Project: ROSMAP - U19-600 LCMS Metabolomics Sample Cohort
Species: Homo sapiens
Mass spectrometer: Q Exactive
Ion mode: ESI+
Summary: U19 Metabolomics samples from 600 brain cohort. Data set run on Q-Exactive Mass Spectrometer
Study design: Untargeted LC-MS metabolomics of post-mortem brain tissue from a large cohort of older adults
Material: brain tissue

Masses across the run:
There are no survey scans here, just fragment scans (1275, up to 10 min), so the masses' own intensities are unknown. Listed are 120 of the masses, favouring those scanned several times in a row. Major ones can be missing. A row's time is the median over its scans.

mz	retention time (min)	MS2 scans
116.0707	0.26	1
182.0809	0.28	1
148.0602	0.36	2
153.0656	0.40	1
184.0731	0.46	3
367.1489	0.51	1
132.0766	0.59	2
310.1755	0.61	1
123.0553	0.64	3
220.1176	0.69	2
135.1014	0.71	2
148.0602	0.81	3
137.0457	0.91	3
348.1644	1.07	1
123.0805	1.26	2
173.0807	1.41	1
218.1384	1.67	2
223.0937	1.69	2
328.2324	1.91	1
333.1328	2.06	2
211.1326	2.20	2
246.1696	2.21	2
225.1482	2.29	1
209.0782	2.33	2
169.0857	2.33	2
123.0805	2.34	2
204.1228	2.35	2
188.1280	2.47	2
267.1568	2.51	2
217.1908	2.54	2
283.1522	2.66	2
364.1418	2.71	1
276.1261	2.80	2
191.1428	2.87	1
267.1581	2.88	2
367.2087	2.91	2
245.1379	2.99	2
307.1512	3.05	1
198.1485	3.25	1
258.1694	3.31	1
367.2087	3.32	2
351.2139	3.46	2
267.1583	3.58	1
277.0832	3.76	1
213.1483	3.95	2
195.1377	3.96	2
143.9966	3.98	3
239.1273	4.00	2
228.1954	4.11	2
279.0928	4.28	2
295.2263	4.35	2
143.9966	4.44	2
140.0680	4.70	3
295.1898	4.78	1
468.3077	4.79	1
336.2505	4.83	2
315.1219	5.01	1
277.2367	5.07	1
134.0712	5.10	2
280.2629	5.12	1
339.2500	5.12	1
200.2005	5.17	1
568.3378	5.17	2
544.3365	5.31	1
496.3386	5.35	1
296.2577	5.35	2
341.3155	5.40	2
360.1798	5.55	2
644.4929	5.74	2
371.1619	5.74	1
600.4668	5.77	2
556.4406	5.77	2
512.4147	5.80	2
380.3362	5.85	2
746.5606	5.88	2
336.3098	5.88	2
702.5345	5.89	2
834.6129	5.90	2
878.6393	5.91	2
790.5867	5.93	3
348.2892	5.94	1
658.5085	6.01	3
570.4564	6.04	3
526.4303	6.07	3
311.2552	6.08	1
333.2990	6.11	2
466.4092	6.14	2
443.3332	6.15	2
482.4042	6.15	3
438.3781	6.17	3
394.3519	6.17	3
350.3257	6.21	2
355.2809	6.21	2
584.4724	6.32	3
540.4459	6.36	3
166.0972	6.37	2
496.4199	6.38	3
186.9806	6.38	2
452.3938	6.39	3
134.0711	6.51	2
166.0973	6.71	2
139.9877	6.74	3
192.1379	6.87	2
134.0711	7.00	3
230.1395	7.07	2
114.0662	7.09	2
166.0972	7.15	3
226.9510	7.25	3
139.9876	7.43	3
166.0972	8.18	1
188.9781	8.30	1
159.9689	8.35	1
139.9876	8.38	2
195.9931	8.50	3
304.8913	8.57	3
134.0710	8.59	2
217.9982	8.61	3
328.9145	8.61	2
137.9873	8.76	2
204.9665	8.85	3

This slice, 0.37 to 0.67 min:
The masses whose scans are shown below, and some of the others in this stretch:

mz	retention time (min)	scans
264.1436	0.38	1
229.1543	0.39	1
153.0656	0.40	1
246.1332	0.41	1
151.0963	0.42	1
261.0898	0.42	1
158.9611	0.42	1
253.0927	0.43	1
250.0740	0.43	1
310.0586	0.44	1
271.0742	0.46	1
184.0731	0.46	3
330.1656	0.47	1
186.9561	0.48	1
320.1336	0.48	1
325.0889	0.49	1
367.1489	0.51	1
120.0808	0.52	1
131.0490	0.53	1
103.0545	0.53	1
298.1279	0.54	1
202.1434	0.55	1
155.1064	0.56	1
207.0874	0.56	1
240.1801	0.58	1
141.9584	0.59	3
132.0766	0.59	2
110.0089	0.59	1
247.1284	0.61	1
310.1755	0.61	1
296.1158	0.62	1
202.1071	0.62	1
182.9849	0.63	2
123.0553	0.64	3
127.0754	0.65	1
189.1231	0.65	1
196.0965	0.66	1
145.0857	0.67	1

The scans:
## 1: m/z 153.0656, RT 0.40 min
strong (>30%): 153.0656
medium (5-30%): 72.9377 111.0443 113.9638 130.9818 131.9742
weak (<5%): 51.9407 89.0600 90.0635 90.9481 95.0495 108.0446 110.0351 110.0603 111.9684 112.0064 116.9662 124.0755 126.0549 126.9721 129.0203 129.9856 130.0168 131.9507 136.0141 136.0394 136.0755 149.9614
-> Ion C7H9N2O2+, likely [M+H]+ of C7H8N2O2; structure open.

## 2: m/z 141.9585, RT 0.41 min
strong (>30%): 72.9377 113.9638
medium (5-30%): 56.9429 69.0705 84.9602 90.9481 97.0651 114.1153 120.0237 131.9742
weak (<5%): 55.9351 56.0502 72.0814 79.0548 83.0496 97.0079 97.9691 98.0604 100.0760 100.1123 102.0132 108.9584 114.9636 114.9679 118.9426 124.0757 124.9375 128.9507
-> Reads as inorganic or metal-containing ion. (p = 0.80)

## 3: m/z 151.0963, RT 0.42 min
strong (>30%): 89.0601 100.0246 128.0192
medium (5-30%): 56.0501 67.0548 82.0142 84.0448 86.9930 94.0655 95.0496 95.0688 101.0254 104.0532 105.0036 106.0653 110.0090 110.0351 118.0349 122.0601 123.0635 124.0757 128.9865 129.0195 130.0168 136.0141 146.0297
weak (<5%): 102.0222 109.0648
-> Ion formula C6H15O4+; adduct and structure open. Much of the strong signal is not assigned to this ion.

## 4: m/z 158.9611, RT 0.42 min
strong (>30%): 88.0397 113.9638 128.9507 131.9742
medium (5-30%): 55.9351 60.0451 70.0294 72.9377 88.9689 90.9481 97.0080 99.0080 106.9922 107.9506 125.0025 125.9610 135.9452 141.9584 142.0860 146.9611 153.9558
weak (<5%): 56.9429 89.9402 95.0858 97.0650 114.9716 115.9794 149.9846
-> Reads as inorganic or metal-containing ion. (p = 0.80)

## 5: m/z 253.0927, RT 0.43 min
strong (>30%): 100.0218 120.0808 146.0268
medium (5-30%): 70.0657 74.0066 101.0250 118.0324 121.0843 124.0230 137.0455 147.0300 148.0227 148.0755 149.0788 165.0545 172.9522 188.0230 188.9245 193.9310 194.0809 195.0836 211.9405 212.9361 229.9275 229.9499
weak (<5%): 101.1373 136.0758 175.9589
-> Tentative composition C10H13N4O4+. Another ion of the same compound would help confirm this.

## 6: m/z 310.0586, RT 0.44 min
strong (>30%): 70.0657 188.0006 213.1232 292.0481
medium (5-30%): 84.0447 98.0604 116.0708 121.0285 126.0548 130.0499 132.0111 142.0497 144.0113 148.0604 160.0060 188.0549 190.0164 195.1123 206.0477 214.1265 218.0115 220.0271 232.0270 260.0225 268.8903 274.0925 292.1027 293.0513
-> Neutral losses: H2O to 292.0481. Low-mass fragments fit 148.0604 C5H10NO4+, 142.0497 C6H8NO3+, 130.0499 C5H8NO3+, 126.0548 C6H8NO2+, 116.0708 C5H10NO2+, 98.0604 C5H8NO+, 84.0447 C4H6NO+, 70.0657 C4H8N+. Commonly read as 70.0657 (proline immonium), though other structures fit. No confident formula. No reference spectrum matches.

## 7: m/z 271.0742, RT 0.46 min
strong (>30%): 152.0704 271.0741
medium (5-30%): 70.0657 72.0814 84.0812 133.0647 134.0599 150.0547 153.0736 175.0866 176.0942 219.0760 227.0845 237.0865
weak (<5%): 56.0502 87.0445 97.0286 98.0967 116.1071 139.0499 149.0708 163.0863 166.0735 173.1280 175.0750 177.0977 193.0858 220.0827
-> Ion C11H15N2O4S+, likely [M+H]+ of C11H14N2O4S; structure open. (p = 0.77).
Assigned peaks:
70.0657: C4H8N+
72.0814: C4H10N+
84.0812: C5H10N+
133.0647: C9H9O+
134.0599: C8H8NO+
150.0547: C8H8NO2+
152.0704: C8H10NO2+
163.0863: C9H11N2O+
175.0866: C10H11N2O+ (loss of CH4O3S)
176.0942: C10H12N2O+•
219.0760: C11H11N2O3+
227.0845: C10H15N2O2S+ (loss of CO2)
237.0865: C11H13N2O4+ (loss of H2S)
271.0741: precursor
Possible structures for C11H14N2O4S [M+H]+ (probability):
Cc1ncc(CO)c(C2NC(C(=O)O)CS2)c1O: 0.23
Cc1ncc(CO)c(C=NC(CS)C(=O)O)c1O (in silico): 0.04
none of these: 0.73

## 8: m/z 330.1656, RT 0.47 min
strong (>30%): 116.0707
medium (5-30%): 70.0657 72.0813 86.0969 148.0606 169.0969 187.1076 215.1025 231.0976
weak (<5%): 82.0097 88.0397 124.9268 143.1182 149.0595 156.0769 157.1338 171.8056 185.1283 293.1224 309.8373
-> Likely Val-Asp-Pro, CC(C)C(N)C(=O)NC(CC(=O)O)C(=O)N1CCCC1C(=O)O or a close isomer (C14H23N3O6, [M+H]+). (p = 0.75). Likely class: Carboxylic acids and derivatives.
Assigned peaks:
70.0657: C4H8N+
72.0813: C4H10N+
86.0969: C5H12N+
116.0707: C5H10NO2+
148.0606: C5H10NO4+
169.0969: C8H13N2O2+
185.1283: C9H17N2O2+
187.1076: C8H15N2O3+
215.1025: C9H15N2O4+
231.0976: C9H15N2O5+ (loss of C5H9NO)

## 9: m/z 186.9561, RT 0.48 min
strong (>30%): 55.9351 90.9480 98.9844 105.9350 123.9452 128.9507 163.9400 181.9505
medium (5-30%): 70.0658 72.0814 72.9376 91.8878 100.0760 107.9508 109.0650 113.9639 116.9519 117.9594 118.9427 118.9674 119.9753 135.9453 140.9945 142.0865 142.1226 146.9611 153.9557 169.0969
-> Reads as inorganic or metal-containing ion. (p = 0.80)

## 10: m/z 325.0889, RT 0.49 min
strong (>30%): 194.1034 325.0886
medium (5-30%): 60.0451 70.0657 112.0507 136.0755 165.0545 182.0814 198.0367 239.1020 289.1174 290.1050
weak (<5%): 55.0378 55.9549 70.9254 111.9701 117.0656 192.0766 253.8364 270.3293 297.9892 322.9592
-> Tentative composition C13H18NaO8+. This scan alone may not settle the call.

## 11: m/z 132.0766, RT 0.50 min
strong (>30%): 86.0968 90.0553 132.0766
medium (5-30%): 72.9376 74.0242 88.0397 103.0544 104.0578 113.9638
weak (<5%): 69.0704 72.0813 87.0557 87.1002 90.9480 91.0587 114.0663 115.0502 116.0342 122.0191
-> Likely Creatine, CN(CC(=O)O)C(=N)N (C4H9N3O2, [M+H]+). (p = 0.85). Likely class: Carboxylic acids and derivatives.
Assigned peaks:
74.0242: C2H4NO2+ (loss of C2H6N2)
88.0397: C3H6NO2+ (loss of CH4N2)
90.0553: C3H8NO2+ (loss of CH2N2)
132.0766: precursor
Possible structures for C4H9N3O2 [M+H]+ (probability):
Creatine, CN(CC(=O)O)C(=N)N: 0.85
none of these: 0.15

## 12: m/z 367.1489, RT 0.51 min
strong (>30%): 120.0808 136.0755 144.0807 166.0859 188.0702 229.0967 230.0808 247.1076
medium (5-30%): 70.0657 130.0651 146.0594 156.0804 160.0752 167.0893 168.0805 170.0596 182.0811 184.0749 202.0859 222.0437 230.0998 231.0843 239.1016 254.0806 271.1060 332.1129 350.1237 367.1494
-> Ion C17H23N2O7+, likely [M+H]+ of C17H22N2O7; structure open. (p = 0.78).
Assigned peaks:
70.0657: C4H8N+
120.0808: C8H10N+
130.0651: C9H8N+
136.0755: C8H10NO+
144.0807: C10H10N+
146.0594: C9H8NO+
156.0804: C11H10N+
160.0752: C10H10NO+
166.0859: C9H12NO2+
168.0805: C12H10N+
170.0596: C11H8NO+
182.0811: C9H12NO3+
184.0749: C12H10NO+
188.0702: C11H10NO2+
202.0859: C12H12NO2+
229.0967: C13H13N2O2+
230.0808: C13H12NO3+
247.1076: C13H15N2O3+
254.0806: C15H12NO3+
332.1129: C17H18NO6+ (loss of H2O + NH3)
350.1237: C17H20NO7+ (loss of NH3)
367.1494: precursor
Possible structures for C17H22N2O7 [M+H]+ (probability):
Tryptophan 2-C-mannoside, NC(Cc1c(C2OC(CO)C(O)C(O)C2O)[nH]c2ccccc12)C(=O)O: 0.28
1-beta-D-Glucopyranosyl-L-tryptophan, NC(Cc1cn(C2OC(CO)C(O)C(O)C2O)c2ccccc12)C(=O)O: 0.07
none of these: 0.65

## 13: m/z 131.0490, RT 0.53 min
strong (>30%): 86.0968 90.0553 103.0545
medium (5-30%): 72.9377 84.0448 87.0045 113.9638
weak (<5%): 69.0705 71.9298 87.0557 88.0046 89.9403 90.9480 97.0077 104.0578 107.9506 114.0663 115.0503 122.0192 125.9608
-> Neutral losses: CO to 103.0545. Low-mass fragments fit 103.0545 C8H7+. No confident formula. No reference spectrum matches.

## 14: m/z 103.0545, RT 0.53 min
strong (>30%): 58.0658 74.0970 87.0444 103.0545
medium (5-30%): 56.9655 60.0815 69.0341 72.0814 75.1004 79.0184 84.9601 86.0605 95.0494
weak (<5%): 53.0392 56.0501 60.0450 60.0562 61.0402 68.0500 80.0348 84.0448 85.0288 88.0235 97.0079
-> Tentative composition C8H7+. This spectrum alone may not be enough to confirm it.

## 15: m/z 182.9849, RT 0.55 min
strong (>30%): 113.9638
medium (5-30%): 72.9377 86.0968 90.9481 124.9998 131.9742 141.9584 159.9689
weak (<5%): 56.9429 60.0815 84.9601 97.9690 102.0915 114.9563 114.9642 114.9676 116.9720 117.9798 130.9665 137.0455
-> Reads as inorganic or metal-containing ion. (p = 0.80)

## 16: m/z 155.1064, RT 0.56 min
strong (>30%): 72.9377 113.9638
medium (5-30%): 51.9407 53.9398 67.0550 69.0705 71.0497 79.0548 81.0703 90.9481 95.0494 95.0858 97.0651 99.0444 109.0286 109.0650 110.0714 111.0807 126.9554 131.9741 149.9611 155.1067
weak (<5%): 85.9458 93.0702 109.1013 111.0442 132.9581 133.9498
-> Ion C9H15O2+, likely [M+H]+ of C9H14O2; structure open. Much of the strong signal is not assigned to this ion.

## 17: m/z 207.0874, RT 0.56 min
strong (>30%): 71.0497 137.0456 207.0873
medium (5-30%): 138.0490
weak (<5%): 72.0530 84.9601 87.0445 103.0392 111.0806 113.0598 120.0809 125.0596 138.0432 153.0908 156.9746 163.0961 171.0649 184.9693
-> Ion C9H11N4O2+, likely [M+H]+ of C9H10N4O2; structure open. (p = 0.81).
Assigned peaks:
71.0497: C4H7O+
137.0456: C5H5N4O+ (loss of C4H6O)
207.0873: precursor
Possible structures for C9H10N4O2 [M+H]+ (probability):
CC(=O)CCn1cnc2c(=O)[nH]cnc21 (in silico): 0.09
CC(=O)CCn1cnc2nc[nH]c(=O)c21 (in silico): 0.05
9-(oxolan-2-yl)-1H-purin-6-one, O=c1[nH]cnc2c1ncn2C1CCCO1: 0.04
9-[(Z)-4-hydroxybut-2-enyl]-1H-purin-6-one, O=c1[nH]cnc2c1ncn2CC=CCO: 0.03
none of these: 0.79

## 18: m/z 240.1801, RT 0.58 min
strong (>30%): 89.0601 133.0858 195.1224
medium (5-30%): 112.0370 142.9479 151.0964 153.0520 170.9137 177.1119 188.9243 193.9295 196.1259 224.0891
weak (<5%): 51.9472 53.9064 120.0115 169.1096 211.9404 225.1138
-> [M+NH4]+ of C10H22O5; best candidate, uncertain: 3,6,9,12-Tetraoxatetradecan-1-ol, CCOCCOCCOCCOCCO.

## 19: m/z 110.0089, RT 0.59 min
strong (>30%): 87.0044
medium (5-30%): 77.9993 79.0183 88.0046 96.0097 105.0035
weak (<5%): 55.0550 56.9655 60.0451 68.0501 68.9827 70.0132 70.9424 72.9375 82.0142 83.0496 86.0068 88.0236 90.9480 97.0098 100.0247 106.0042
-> Reads as magnesium adduct ion (MgC3H4NO2+). (p = 0.94)

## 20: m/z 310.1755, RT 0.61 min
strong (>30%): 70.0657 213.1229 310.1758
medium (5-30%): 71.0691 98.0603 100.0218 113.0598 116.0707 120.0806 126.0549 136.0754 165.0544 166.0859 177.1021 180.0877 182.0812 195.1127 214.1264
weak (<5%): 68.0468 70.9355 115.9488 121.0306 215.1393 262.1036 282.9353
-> Likely Pro-Pro-Pro, O=C(O)C1CCCN1C(=O)C1CCCN1C(=O)C1CCCN1 or a close isomer (C15H23N3O4, [M+H]+). (p = 0.75). Likely class: Polypeptides.
Assigned peaks:
70.0657: C4H8N+
98.0603: C5H8NO+
113.0598: C6H9O2+
116.0707: C5H10NO2+
120.0806: C8H10N+
126.0549: C6H8NO2+
136.0754: C8H10NO+
165.0544: C9H9O3+
166.0859: C9H12NO2+
177.1021: C10H13N2O+
182.0812: C9H12NO3+
195.1127: C10H15N2O2+
213.1229: C10H17N2O3+ (loss of C5H7NO)
215.1393: C10H19N2O3+ (loss of C5H5NO)
310.1758: precursor

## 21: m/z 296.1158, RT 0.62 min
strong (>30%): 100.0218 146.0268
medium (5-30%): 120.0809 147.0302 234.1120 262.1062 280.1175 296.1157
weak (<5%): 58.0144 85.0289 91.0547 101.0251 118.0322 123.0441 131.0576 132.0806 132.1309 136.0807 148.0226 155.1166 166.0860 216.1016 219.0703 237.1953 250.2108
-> Low-mass fragments fit 120.0809 C8H10N+. Formula candidates: C11H22NO6S+, score 0.20. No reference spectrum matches.

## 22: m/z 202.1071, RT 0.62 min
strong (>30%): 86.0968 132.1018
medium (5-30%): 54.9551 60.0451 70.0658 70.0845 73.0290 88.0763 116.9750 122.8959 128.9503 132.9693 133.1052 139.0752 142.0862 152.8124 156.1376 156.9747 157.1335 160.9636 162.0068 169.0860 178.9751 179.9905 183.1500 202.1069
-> Ion C9H16NO4+, likely [M+H]+ of C9H15NO4; structure open. (p = 0.73). Likely class: Carboxylic acids and derivatives.
Assigned peaks:
60.0451: C2H6NO+
70.0658: C4H8N+
73.0290: C3H5O2+
86.0968: C5H12N+
88.0763: C4H10NO+
132.1018: C6H14NO2+ (loss of C3H2O2)
139.0752: C8H11O2+ (loss of CH5NO2)
142.0862: C7H12NO2+ (loss of C2H4O2)
202.1069: precursor

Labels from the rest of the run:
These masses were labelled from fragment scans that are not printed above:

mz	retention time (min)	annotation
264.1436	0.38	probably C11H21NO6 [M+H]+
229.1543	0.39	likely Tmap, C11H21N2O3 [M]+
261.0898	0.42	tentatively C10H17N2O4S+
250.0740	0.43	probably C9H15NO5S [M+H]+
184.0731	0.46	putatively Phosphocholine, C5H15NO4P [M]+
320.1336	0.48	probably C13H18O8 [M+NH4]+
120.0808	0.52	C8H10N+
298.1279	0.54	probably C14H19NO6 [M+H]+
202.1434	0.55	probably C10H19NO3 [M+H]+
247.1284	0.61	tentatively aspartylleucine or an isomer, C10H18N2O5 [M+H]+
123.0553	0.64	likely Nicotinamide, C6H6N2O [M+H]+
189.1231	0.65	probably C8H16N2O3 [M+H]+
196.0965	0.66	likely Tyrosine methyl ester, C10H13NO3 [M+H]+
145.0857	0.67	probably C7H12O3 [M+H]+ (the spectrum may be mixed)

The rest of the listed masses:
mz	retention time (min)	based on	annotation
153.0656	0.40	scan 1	probably C7H8N2O2 [M+H]+
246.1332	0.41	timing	probably [M+H-H2O]+ of the molecule that gives 264.1436 (C11H21NO6)
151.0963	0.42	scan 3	probably C6H15O4+ (the spectrum may be mixed)
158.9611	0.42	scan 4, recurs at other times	probably an inorganic or metal-containing ion (perhaps background, or a peak's tail)
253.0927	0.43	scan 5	tentatively C10H13N4O4+
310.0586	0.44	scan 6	unlabelled
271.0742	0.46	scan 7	probably C11H14N2O4S [M+H]+
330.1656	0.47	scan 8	likely Val-Asp-Pro or an isomer, C14H23N3O6 [M+H]+
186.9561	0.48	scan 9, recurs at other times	probably an inorganic or metal-containing ion (perhaps background, or a peak's tail)
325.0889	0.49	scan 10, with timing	probably [M+Na]+ of the molecule that gives 320.1336 (C13H18O8)
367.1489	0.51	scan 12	probably C17H22N2O7 [M+H]+
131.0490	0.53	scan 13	unlabelled
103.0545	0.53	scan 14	tentatively C8H7+
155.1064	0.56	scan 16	probably C9H14O2 [M+H]+ (the spectrum may be mixed)
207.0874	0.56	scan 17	probably C9H10N4O2 [M+H]+
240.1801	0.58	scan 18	tentatively 3,6,9,12-Tetraoxatetradecan-1-ol, C10H22O5 [M+NH4]+, usually a lab contaminant
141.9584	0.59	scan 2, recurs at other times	probably an inorganic or metal-containing ion (perhaps background, or a peak's tail)
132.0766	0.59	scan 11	likely Creatine, C4H9N3O2 [M+H]+
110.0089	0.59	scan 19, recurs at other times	probably a magnesium adduct ion (perhaps background, or a peak's tail)
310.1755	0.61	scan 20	likely Pro-Pro-Pro or an isomer, C15H23N3O4 [M+H]+
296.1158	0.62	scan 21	unlabelled
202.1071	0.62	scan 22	probably C9H15NO4 [M+H]+
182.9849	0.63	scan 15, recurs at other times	probably an inorganic or metal-containing ion (perhaps background, or a peak's tail)
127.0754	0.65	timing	probably [M+H-H2O]+ of the molecule that gives 145.0857 (C7H12O3)

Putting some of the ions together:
- At 0.38 min, 2 masses probably come from one molecule, C11H21NO6: 264.1436 [M+H]+ and 246.1332 [M+H-H2O]+.
- At 0.48 min, 2 masses probably come from one molecule, C13H18O8: 320.1336 [M+NH4]+ and 325.0889 [M+Na]+.
- At 0.67 min, 2 masses probably come from one molecule, C7H12O3: 145.0857 [M+H]+ and 127.0754 [M+H-H2O]+.